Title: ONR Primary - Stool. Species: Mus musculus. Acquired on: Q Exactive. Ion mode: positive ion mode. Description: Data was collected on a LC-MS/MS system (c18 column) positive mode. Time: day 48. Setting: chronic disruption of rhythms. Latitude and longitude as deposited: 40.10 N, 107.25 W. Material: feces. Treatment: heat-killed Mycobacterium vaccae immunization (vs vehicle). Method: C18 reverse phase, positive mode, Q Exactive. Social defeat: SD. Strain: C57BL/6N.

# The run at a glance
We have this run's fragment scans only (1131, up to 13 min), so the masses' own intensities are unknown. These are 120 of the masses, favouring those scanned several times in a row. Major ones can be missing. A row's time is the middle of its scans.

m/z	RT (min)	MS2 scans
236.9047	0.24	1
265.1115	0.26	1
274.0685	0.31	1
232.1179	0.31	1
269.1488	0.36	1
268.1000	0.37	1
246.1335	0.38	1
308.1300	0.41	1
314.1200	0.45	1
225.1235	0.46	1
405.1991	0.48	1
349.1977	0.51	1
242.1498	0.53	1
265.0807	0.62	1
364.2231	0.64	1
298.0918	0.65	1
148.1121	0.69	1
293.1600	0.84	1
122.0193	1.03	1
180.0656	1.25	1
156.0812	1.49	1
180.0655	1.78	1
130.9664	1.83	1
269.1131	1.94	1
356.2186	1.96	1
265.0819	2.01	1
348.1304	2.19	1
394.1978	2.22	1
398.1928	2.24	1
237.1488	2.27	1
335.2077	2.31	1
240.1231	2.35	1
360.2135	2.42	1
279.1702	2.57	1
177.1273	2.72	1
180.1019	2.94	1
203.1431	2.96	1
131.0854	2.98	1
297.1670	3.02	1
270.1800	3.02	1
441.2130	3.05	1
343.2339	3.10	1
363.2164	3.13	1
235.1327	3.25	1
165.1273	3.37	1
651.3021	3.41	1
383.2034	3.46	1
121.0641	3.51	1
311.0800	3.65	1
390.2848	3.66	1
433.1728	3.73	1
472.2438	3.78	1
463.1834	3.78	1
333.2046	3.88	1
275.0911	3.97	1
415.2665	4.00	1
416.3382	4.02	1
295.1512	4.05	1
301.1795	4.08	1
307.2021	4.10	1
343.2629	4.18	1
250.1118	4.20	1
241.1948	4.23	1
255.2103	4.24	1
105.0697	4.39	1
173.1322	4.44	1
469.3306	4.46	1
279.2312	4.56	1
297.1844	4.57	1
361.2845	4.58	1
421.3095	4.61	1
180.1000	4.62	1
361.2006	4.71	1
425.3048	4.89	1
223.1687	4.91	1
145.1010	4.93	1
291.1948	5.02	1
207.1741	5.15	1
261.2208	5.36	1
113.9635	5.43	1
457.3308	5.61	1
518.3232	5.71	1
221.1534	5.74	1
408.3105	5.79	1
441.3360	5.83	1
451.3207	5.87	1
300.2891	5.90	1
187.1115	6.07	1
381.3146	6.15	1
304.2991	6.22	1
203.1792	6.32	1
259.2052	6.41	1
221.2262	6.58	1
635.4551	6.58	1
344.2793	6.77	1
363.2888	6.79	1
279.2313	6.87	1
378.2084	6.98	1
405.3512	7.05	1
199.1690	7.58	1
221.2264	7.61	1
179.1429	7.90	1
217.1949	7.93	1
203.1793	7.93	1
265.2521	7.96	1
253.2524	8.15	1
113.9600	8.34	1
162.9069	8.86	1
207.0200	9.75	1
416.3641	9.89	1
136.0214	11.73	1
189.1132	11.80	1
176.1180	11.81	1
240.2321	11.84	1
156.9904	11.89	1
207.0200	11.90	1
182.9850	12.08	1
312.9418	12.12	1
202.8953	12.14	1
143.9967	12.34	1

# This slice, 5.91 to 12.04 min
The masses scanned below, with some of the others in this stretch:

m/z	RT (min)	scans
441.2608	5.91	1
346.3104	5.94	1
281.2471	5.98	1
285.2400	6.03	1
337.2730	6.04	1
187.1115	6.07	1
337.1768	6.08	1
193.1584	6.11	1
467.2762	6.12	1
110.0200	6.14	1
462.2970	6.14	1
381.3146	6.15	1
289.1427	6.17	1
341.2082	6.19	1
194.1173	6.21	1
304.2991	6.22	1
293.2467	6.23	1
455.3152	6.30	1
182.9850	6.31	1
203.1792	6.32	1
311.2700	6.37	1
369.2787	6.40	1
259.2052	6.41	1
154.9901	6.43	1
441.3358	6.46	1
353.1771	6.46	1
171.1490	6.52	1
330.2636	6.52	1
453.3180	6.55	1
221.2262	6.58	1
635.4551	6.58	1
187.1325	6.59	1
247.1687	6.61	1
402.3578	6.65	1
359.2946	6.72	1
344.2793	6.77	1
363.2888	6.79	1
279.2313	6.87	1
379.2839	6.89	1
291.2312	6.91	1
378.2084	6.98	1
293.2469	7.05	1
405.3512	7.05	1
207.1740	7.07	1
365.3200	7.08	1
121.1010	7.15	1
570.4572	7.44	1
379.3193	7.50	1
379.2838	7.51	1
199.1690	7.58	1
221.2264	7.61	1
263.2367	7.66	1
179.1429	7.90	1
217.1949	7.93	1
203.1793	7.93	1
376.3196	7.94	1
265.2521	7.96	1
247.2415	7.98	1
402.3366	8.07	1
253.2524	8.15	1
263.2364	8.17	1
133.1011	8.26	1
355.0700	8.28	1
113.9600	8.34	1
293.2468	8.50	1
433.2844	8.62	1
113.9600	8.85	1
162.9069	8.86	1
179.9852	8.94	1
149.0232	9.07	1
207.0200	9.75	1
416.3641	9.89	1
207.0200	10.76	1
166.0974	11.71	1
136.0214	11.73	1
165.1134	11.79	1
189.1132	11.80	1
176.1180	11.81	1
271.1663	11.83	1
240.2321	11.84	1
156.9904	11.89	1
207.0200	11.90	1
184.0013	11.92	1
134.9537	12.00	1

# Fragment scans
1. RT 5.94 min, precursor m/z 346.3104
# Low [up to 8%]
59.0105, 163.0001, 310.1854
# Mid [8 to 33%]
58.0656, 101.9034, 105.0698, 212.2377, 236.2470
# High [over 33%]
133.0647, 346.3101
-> Likely formula C23H40NO ([M]+, ion C23H40NO+). Class: Benzene and substituted derivatives.
Chance of each structure for C23H40NO [M]+: CCCCCCCCCCCC[N+](C)(C)Cc1ccc(C(C)=O)cc1 (in silico) (0.20) | dodecyl-dimethyl-[(2R)-1-oxo-1-phenylpropan-2-yl]azanium, CCCCCCCCCCCC[N+](C)(C)C(C)C(=O)c1ccccc1 (0.03) | none of these (0.77)
Annotated peaks: 58.0656 C3H8N+ | 105.0698 C8H9+ | 133.0647 C9H9O+ | 212.2377 C14H30N+ | 346.3101 C23H40NO+ (precursor)

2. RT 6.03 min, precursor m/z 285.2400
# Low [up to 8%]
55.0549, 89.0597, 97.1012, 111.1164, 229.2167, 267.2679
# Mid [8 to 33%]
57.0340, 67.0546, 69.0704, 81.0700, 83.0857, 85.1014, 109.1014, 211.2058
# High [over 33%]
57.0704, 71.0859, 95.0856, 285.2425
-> Best ion formula, uncertain: C17H33O3+.
Annotated peaks: 55.0549 C4H7+ | 57.0340 C3H5O+ | 57.0704 C4H9+ | 67.0546 C5H7+ | 69.0704 C5H9+ | 71.0859 C5H11+ | 81.0700 C6H9+ | 83.0857 C6H11+ | 85.1014 C6H13+ | 95.0856 C7H11+ | 97.1012 C7H13+ | 109.1014 C8H13+ | 111.1164 C8H15+ | 211.2058 C14H27O+ | 229.2167 C14H29O2+ | 285.2425 C17H33O3+ (precursor)

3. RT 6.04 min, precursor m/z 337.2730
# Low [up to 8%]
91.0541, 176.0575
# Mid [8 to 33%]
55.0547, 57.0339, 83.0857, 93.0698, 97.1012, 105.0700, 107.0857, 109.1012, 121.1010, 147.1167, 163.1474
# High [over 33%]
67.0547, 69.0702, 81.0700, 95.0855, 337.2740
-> A weak lead: MG 18:2, C21H38O4, [M+H-H2O]+.
Annotated peaks: 55.0547 C4H7+ | 57.0339 C3H5O+ | 67.0547 C5H7+ | 69.0702 C5H9+ | 81.0700 C6H9+ | 83.0857 C6H11+ | 91.0541 C7H7+ | 93.0698 C7H9+ | 95.0855 C7H11+ | 97.1012 C7H13+ | 105.0700 C8H9+ | 107.0857 C8H11+ | 109.1012 C8H13+ | 121.1010 C9H13+ | 147.1167 C11H15+ | 163.1474 C12H19+ | 337.2740 C21H37O3+ (precursor)

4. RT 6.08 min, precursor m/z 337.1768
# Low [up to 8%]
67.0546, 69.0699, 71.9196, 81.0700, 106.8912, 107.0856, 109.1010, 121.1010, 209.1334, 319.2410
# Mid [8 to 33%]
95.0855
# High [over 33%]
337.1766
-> Likely formula C20H26O3 ([M+Na]+, ion C20H26NaO3+).
Annotated peaks: 67.0546 C5H7+ | 69.0699 C5H9+ | 81.0700 C6H9+ | 95.0855 C7H11+ | 107.0856 C8H11+ | 109.1010 C8H13+ | 121.1010 C9H13+ | 209.1334 C16H17+ | 337.1766 C20H26NaO3+ (precursor)

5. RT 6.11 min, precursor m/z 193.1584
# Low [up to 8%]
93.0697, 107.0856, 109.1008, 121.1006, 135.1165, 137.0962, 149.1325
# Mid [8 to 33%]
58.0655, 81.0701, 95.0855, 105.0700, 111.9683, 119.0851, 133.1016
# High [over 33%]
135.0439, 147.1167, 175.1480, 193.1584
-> Likely formula C13H20O ([M+H]+, ion C13H21O+).
Annotated peaks: 81.0701 C6H9+ | 93.0697 C7H9+ | 95.0855 C7H11+ | 105.0700 C8H9+ | 107.0856 C8H11+ | 109.1008 C8H13+ | 119.0851 C9H11+ | 121.1006 C9H13+ | 133.1016 C10H13+ | 135.1165 C10H15+ | 137.0962 C9H13O+ | 147.1167 C11H15+ | 149.1325 C11H17+ | 175.1480 C13H19+ | 193.1584 C13H21O+ (precursor)

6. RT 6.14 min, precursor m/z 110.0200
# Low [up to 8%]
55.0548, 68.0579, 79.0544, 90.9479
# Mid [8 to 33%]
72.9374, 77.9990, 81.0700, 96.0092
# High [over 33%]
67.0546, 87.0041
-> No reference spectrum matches. No formula scored well.

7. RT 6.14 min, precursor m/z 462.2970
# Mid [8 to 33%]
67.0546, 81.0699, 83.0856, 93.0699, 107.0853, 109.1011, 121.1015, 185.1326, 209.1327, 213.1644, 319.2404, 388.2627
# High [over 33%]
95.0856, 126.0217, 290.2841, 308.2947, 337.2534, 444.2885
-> Likely the lipid LPE O-18:3 (C23H44NO6P, [M+H]+). This scan alone may not settle the call.
Annotated peaks: 67.0546 C5H7+ | 81.0699 C6H9+ | 83.0856 C6H11+ | 93.0699 C7H9+ | 95.0856 C7H11+ | 107.0853 C8H11+ | 109.1011 C8H13+ | 121.1015 C9H13+ | 185.1326 C14H17+ | 209.1327 C16H17+ | 213.1644 C16H21+ | 290.2841 C20H36N+ | 308.2947 C20H38NO+ | 319.2404 C17H36O3P+ | 388.2627 C20H39NO4P+ | 444.2885 C23H43NO5P+

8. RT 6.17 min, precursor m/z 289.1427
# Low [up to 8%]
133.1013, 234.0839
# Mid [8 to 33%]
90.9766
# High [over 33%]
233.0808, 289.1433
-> Ion formula C17H21O4+; adduct and structure open. This scan alone may not settle the call.
Chance of each structure for C17H20O4 [M+H]+: CCCc1cc(=O)oc2cc(O)c3c(c12)OC(C)(C)CC3 (0.06) | CCc1cc(=O)oc2c3c(cc(OC)c12)OC(C)(C)CC3 (0.04) | 2,6-dimethoxy-5-methyl-3-(3-methylbut-2-enyl)chromen-4-one, COc1ccc2oc(OC)c(CC=C(C)C)c(=O)c2c1C (0.04) | none of these (0.86)
Annotated peaks: 233.0808 C13H13O4+ | 289.1433 C17H21O4+ (precursor)

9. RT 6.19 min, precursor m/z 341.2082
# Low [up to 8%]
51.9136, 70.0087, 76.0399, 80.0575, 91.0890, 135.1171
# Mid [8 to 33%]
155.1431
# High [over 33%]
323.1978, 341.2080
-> Best ion formula, uncertain: C20H30NaO3+. This scan alone may not settle the call.
Annotated peaks: 135.1171 C10H15+ | 155.1431 C10H19O+ | 323.1978 C20H28NaO2+ | 341.2080 C20H30NaO3+ (precursor)

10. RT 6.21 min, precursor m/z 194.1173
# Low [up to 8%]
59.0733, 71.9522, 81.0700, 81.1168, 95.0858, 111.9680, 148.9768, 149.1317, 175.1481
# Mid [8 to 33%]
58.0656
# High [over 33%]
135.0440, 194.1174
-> [M]+ of C11H16NO2; best candidate, uncertain: (4-carboxyphenyl)methyl-trimethylazanium, C[N+](C)(C)Cc1ccc(C(=O)O)cc1.
Chance of each structure for C11H16NO2 [M]+: (4-carboxyphenyl)methyl-trimethylazanium, C[N+](C)(C)Cc1ccc(C(=O)O)cc1 (0.57) | (3-carboxyphenyl)methyl-trimethylazanium, C[N+](C)(C)Cc1cccc(C(=O)O)c1 (0.06) | none of these (0.37)
Annotated peaks: 58.0656 C3H8N+ | 135.0440 C8H7O2+ | 194.1174 C11H16NO2+ (precursor)

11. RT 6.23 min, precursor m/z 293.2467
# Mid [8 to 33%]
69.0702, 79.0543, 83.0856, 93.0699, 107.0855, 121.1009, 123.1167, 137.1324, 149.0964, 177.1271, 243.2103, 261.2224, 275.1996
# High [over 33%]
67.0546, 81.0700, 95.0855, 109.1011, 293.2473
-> A weak lead: FA 18:3 methyl ester, C19H32O2, [M+H]+.
Annotated peaks: 67.0546 C5H7+ | 69.0702 C5H9+ | 79.0543 C6H7+ | 81.0700 C6H9+ | 83.0856 C6H11+ | 93.0699 C7H9+ | 95.0855 C7H11+ | 107.0855 C8H11+ | 109.1011 C8H13+ | 121.1009 C9H13+ | 123.1167 C9H15+ | 137.1324 C10H17+ | 149.0964 C10H13O+ | 177.1271 C12H17O+ | 243.2103 C18H27+ | 261.2224 C18H29O+ | 293.2473 C19H33O2+ (precursor)

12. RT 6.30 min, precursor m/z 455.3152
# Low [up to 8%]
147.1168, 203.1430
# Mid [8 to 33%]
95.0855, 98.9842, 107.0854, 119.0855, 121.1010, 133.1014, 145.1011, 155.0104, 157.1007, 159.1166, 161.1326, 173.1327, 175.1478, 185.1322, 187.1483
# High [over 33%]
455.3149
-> Ion formula C29H43O4+; adduct and structure open.
Annotated peaks: 95.0855 C7H11+ | 107.0854 C8H11+ | 119.0855 C9H11+ | 121.1010 C9H13+ | 133.1014 C10H13+ | 145.1011 C11H13+ | 147.1168 C11H15+ | 157.1007 C12H13+ | 159.1166 C12H15+ | 161.1326 C12H17+ | 173.1327 C13H17+ | 175.1478 C13H19+ | 185.1322 C14H17+ | 187.1483 C14H19+ | 203.1430 C14H19O+ | 455.3149 C29H43O4+ (precursor)

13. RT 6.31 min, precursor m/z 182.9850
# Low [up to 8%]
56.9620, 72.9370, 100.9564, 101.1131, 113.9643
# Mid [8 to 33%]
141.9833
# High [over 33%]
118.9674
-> Reads as inorganic or metal-containing ion.

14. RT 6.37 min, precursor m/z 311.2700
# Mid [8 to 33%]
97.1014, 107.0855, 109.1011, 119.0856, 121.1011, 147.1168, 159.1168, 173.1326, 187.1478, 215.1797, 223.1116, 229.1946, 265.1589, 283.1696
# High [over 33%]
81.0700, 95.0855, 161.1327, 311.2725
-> Best ion formula, uncertain: C23H35+.
Annotated peaks: 81.0700 C6H9+ | 95.0855 C7H11+ | 97.1014 C7H13+ | 107.0855 C8H11+ | 109.1011 C8H13+ | 119.0856 C9H11+ | 121.1011 C9H13+ | 147.1168 C11H15+ | 159.1168 C12H15+ | 161.1327 C12H17+ | 173.1326 C13H17+ | 187.1478 C14H19+ | 215.1797 C16H23+ | 229.1946 C17H25+ | 311.2725 C23H35+ (precursor)

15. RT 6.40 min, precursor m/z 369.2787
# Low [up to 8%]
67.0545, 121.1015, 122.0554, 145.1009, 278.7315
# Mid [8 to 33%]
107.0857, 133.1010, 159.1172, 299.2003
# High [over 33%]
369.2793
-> [M+H]+ of C25H36O2; best candidate, uncertain: Variecolin, C=C(C)C1CCC2(C)CCC3(C)CC4C(C)CC(=O)C4C(C=O)=CCC3C12.
Chance of each structure for C25H36O2 [M+H]+: Variecolin, C=C(C)C1CCC2(C)CCC3(C)CC4C(C)CC(=O)C4C(C=O)=CCC3C12 (0.51) | none of these (0.49)
Annotated peaks: 67.0545 C5H7+ | 107.0857 C8H11+ | 121.1015 C9H13+ | 133.1010 C10H13+ | 145.1009 C11H13+ | 159.1172 C12H15+ | 299.2003 C20H27O2+ | 369.2793 C25H37O2+ (precursor)

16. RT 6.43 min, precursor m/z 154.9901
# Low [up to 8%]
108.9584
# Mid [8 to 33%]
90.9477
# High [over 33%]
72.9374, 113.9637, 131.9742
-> Reads as inorganic or metal-containing ion.

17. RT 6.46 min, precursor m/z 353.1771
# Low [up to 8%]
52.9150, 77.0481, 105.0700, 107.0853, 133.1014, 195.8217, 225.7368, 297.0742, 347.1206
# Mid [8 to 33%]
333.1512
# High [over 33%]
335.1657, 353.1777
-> Likely formula C20H21FN4O ([M+H]+, ion C20H22FN4O+). This scan alone may not settle the call.
Annotated peaks: 105.0700 C8H9+ | 107.0853 C8H11+ | 335.1657 C20H20FN4+ | 353.1777 C20H22FN4O+ (precursor)

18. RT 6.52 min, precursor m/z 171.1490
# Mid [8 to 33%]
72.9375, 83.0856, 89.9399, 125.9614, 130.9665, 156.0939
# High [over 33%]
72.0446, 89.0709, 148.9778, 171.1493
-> Tentatively 3-Cyclohexyl-1,1-dimethylurea, CN(C)C(=O)NC1CCCCC1 or a related isomer (C9H18N2O, [M+H]+).
Chance of each structure for C9H18N2O [M+H]+: 3-Cyclohexyl-1,1-dimethylurea, CN(C)C(=O)NC1CCCCC1 (0.47) | none of these (0.53)
Annotated peaks: 72.0446 C3H6NO+ | 83.0856 C6H11+ | 89.0709 C3H9N2O+ | 171.1493 C9H19N2O+ (precursor)

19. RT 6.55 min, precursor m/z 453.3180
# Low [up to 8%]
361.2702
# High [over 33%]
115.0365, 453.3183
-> Likely formula C24H46O6 ([M+Na]+, ion C24H46NaO6+).
Annotated peaks: 115.0365 C3H8NaO3+ | 361.2702 C21H38NaO3+ | 453.3183 C24H46NaO6+ (precursor)

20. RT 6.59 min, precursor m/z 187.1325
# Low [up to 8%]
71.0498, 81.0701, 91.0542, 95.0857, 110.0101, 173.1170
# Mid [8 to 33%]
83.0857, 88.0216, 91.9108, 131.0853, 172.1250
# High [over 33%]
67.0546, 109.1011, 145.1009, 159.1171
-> Best ion formula, uncertain: C10H19O3+.

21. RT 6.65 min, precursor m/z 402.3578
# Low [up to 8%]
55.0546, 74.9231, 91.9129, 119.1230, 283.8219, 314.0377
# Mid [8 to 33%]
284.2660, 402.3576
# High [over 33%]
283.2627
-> Best ion formula, uncertain: C23H48NO4+.
Annotated peaks: 283.2627 C18H35O2+ | 402.3576 C23H48NO4+ (precursor)

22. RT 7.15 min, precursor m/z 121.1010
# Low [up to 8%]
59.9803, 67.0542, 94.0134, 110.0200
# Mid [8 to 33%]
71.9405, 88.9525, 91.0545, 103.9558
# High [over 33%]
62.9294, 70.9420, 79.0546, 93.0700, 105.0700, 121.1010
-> Ion formula C9H13+; adduct and structure open. This scan alone may not settle the call.
Annotated peaks: 67.0542 C5H7+ | 79.0546 C6H7+ | 91.0545 C7H7+ | 93.0700 C7H9+ | 105.0700 C8H9+ | 121.1010 C9H13+ (precursor)

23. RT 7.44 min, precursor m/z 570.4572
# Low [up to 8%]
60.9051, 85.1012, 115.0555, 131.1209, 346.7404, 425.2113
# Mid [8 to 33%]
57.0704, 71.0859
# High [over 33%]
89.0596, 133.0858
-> Tentatively CCCCCCCCCCCCCOCCOCCOCCOCCOCCOCCOCCOCCO or a related isomer (C29H60O9, [M+NH4]+). Class: Organooxygen compounds.
Annotated peaks: 57.0704 C4H9+ | 71.0859 C5H11+ | 85.1012 C6H13+ | 89.0596 C4H9O2+ | 133.0858 C6H13O3+

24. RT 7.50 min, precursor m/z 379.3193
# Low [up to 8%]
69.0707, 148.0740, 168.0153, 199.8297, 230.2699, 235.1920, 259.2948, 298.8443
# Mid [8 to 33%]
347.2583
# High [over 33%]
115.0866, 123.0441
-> Likely formula C24H42O3 ([M+H]+, ion C24H43O3+). This scan alone may not settle the call.
Chance of each structure for C24H42O3 [M+H]+: CCCCCCCCCCCCCCCCC(O)Cc1cc(O)cc(O)c1 (in silico) (0.10) | none of these (0.90)
Annotated peaks: 69.0707 C5H9+ | 123.0441 C7H7O2+

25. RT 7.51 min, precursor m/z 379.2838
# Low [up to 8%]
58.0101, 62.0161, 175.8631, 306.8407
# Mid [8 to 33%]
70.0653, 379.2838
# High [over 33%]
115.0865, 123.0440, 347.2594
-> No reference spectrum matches. No formula scored well. By mass alone: 123.0440 C7H7O2+, 115.0865 C5H11N2O+, 70.0653 C4H8N+. Commonly read as 70.0653 (proline immonium), though other structures fit.

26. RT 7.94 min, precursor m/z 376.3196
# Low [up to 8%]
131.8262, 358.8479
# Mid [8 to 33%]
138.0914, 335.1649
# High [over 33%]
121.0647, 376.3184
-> Likely formula C24H41NO2 ([M+H]+, ion C24H42NO2+). Class: Phenols.
Annotated peaks: 121.0647 C8H9O+ | 138.0914 C8H12NO+ | 376.3184 C24H42NO2+ (precursor)

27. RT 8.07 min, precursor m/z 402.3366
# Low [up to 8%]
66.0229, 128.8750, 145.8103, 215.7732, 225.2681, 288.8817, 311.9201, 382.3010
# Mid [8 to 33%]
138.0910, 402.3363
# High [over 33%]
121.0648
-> A weak lead: FA 18:1 amide of tyramine, C26H43NO2, [M+H]+.
Annotated peaks: 121.0648 C8H9O+ | 138.0910 C8H12NO+ | 402.3363 C26H44NO2+ (precursor)

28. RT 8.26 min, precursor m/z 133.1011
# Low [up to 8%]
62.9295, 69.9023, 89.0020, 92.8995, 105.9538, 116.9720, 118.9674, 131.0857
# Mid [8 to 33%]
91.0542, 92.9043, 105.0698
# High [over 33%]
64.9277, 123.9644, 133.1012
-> Ion formula C10H13+; adduct and structure open.

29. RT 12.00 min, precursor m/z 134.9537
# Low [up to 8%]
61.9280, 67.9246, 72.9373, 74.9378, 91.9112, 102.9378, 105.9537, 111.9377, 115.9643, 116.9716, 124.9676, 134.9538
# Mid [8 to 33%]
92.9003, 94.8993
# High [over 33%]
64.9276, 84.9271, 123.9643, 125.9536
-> Reads as inorganic or metal-containing ion.

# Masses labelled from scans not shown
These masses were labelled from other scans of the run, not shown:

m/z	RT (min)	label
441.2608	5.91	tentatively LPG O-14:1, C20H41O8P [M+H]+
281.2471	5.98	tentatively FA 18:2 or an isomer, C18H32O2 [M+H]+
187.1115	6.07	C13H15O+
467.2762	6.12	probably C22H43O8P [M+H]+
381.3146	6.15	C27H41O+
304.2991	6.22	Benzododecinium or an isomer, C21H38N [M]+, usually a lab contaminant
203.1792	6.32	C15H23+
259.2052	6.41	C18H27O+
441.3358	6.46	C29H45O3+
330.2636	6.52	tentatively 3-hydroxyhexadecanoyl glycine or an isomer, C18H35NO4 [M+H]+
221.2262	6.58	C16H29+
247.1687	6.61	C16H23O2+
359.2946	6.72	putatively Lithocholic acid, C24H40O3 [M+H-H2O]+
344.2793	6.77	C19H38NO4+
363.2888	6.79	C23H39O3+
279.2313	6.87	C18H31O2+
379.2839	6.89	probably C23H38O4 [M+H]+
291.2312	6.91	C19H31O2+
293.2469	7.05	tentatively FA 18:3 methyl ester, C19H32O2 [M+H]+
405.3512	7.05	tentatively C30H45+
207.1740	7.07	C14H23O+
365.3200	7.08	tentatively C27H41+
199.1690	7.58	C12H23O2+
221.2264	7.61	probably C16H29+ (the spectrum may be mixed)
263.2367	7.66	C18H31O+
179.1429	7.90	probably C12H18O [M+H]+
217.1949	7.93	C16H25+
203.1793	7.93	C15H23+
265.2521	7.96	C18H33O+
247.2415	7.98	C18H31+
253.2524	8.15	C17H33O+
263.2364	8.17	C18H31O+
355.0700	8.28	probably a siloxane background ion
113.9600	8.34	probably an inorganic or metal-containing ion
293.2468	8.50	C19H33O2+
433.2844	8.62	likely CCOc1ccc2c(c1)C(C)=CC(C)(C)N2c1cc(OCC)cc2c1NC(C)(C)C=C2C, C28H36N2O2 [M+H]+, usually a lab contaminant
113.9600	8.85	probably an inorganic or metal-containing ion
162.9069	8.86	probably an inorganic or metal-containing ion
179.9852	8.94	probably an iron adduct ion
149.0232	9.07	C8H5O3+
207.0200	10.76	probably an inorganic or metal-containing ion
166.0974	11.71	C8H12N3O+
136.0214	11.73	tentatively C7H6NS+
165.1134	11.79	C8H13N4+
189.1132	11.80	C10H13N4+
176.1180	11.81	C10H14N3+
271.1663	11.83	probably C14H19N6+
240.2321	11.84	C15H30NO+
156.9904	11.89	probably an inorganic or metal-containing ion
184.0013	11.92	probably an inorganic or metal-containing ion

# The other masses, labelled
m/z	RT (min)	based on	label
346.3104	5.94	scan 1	probably C23H40NO [M]+
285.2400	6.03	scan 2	tentatively C17H33O3+
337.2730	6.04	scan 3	tentatively MG 18:2, C21H38O4 [M+H-H2O]+
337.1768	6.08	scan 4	probably C20H26O3 [M+Na]+
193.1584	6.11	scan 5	probably C13H20O [M+H]+
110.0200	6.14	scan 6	not assigned
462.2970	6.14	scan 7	likely LPE O-18:3, C23H44NO6P [M+H]+
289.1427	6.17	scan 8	probably C17H21O4+
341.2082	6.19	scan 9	tentatively C20H30NaO3+
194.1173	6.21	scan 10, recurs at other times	tentatively (4-carboxyphenyl)methyl-trimethylazanium, C11H16NO2 [M]+, usually a lab contaminant (perhaps background, or a peak's tail)
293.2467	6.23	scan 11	tentatively FA 18:3 methyl ester, C19H32O2 [M+H]+
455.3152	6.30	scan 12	C29H43O4+
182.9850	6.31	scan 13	probably an inorganic or metal-containing ion
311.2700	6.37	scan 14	tentatively C23H35+
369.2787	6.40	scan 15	tentatively Variecolin, C25H36O2 [M+H]+
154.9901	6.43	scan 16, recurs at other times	probably an inorganic or metal-containing ion (perhaps background, or a peak's tail)
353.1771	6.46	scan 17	probably C20H21FN4O [M+H]+
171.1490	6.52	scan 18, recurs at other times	tentatively 3-Cyclohexyl-1,1-dimethylurea or an isomer, C9H18N2O [M+H]+ (perhaps background, or a peak's tail)
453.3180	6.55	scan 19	probably C24H46O6 [M+Na]+
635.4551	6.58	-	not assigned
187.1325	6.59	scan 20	tentatively C10H19O3+
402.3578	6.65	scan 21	tentatively C23H48NO4+
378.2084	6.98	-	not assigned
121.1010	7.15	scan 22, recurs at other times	probably C9H13+ (perhaps background, or a peak's tail)
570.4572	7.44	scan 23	tentatively CCCCCCCCCCCCCOCCOCCOCCOCCOCCOCCOCCOCCO or an isomer, C29H60O9 [M+NH4]+, usually a lab contaminant
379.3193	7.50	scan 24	probably C24H42O3 [M+H]+
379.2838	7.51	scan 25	not assigned
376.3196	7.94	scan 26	probably C24H41NO2 [M+H]+
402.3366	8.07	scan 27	tentatively FA 18:1 amide of tyramine, C26H43NO2 [M+H]+
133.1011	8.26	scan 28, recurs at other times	probably C10H13+ (perhaps background, or a peak's tail)
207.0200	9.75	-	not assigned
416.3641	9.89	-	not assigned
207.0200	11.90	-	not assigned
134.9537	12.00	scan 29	probably an inorganic or metal-containing ion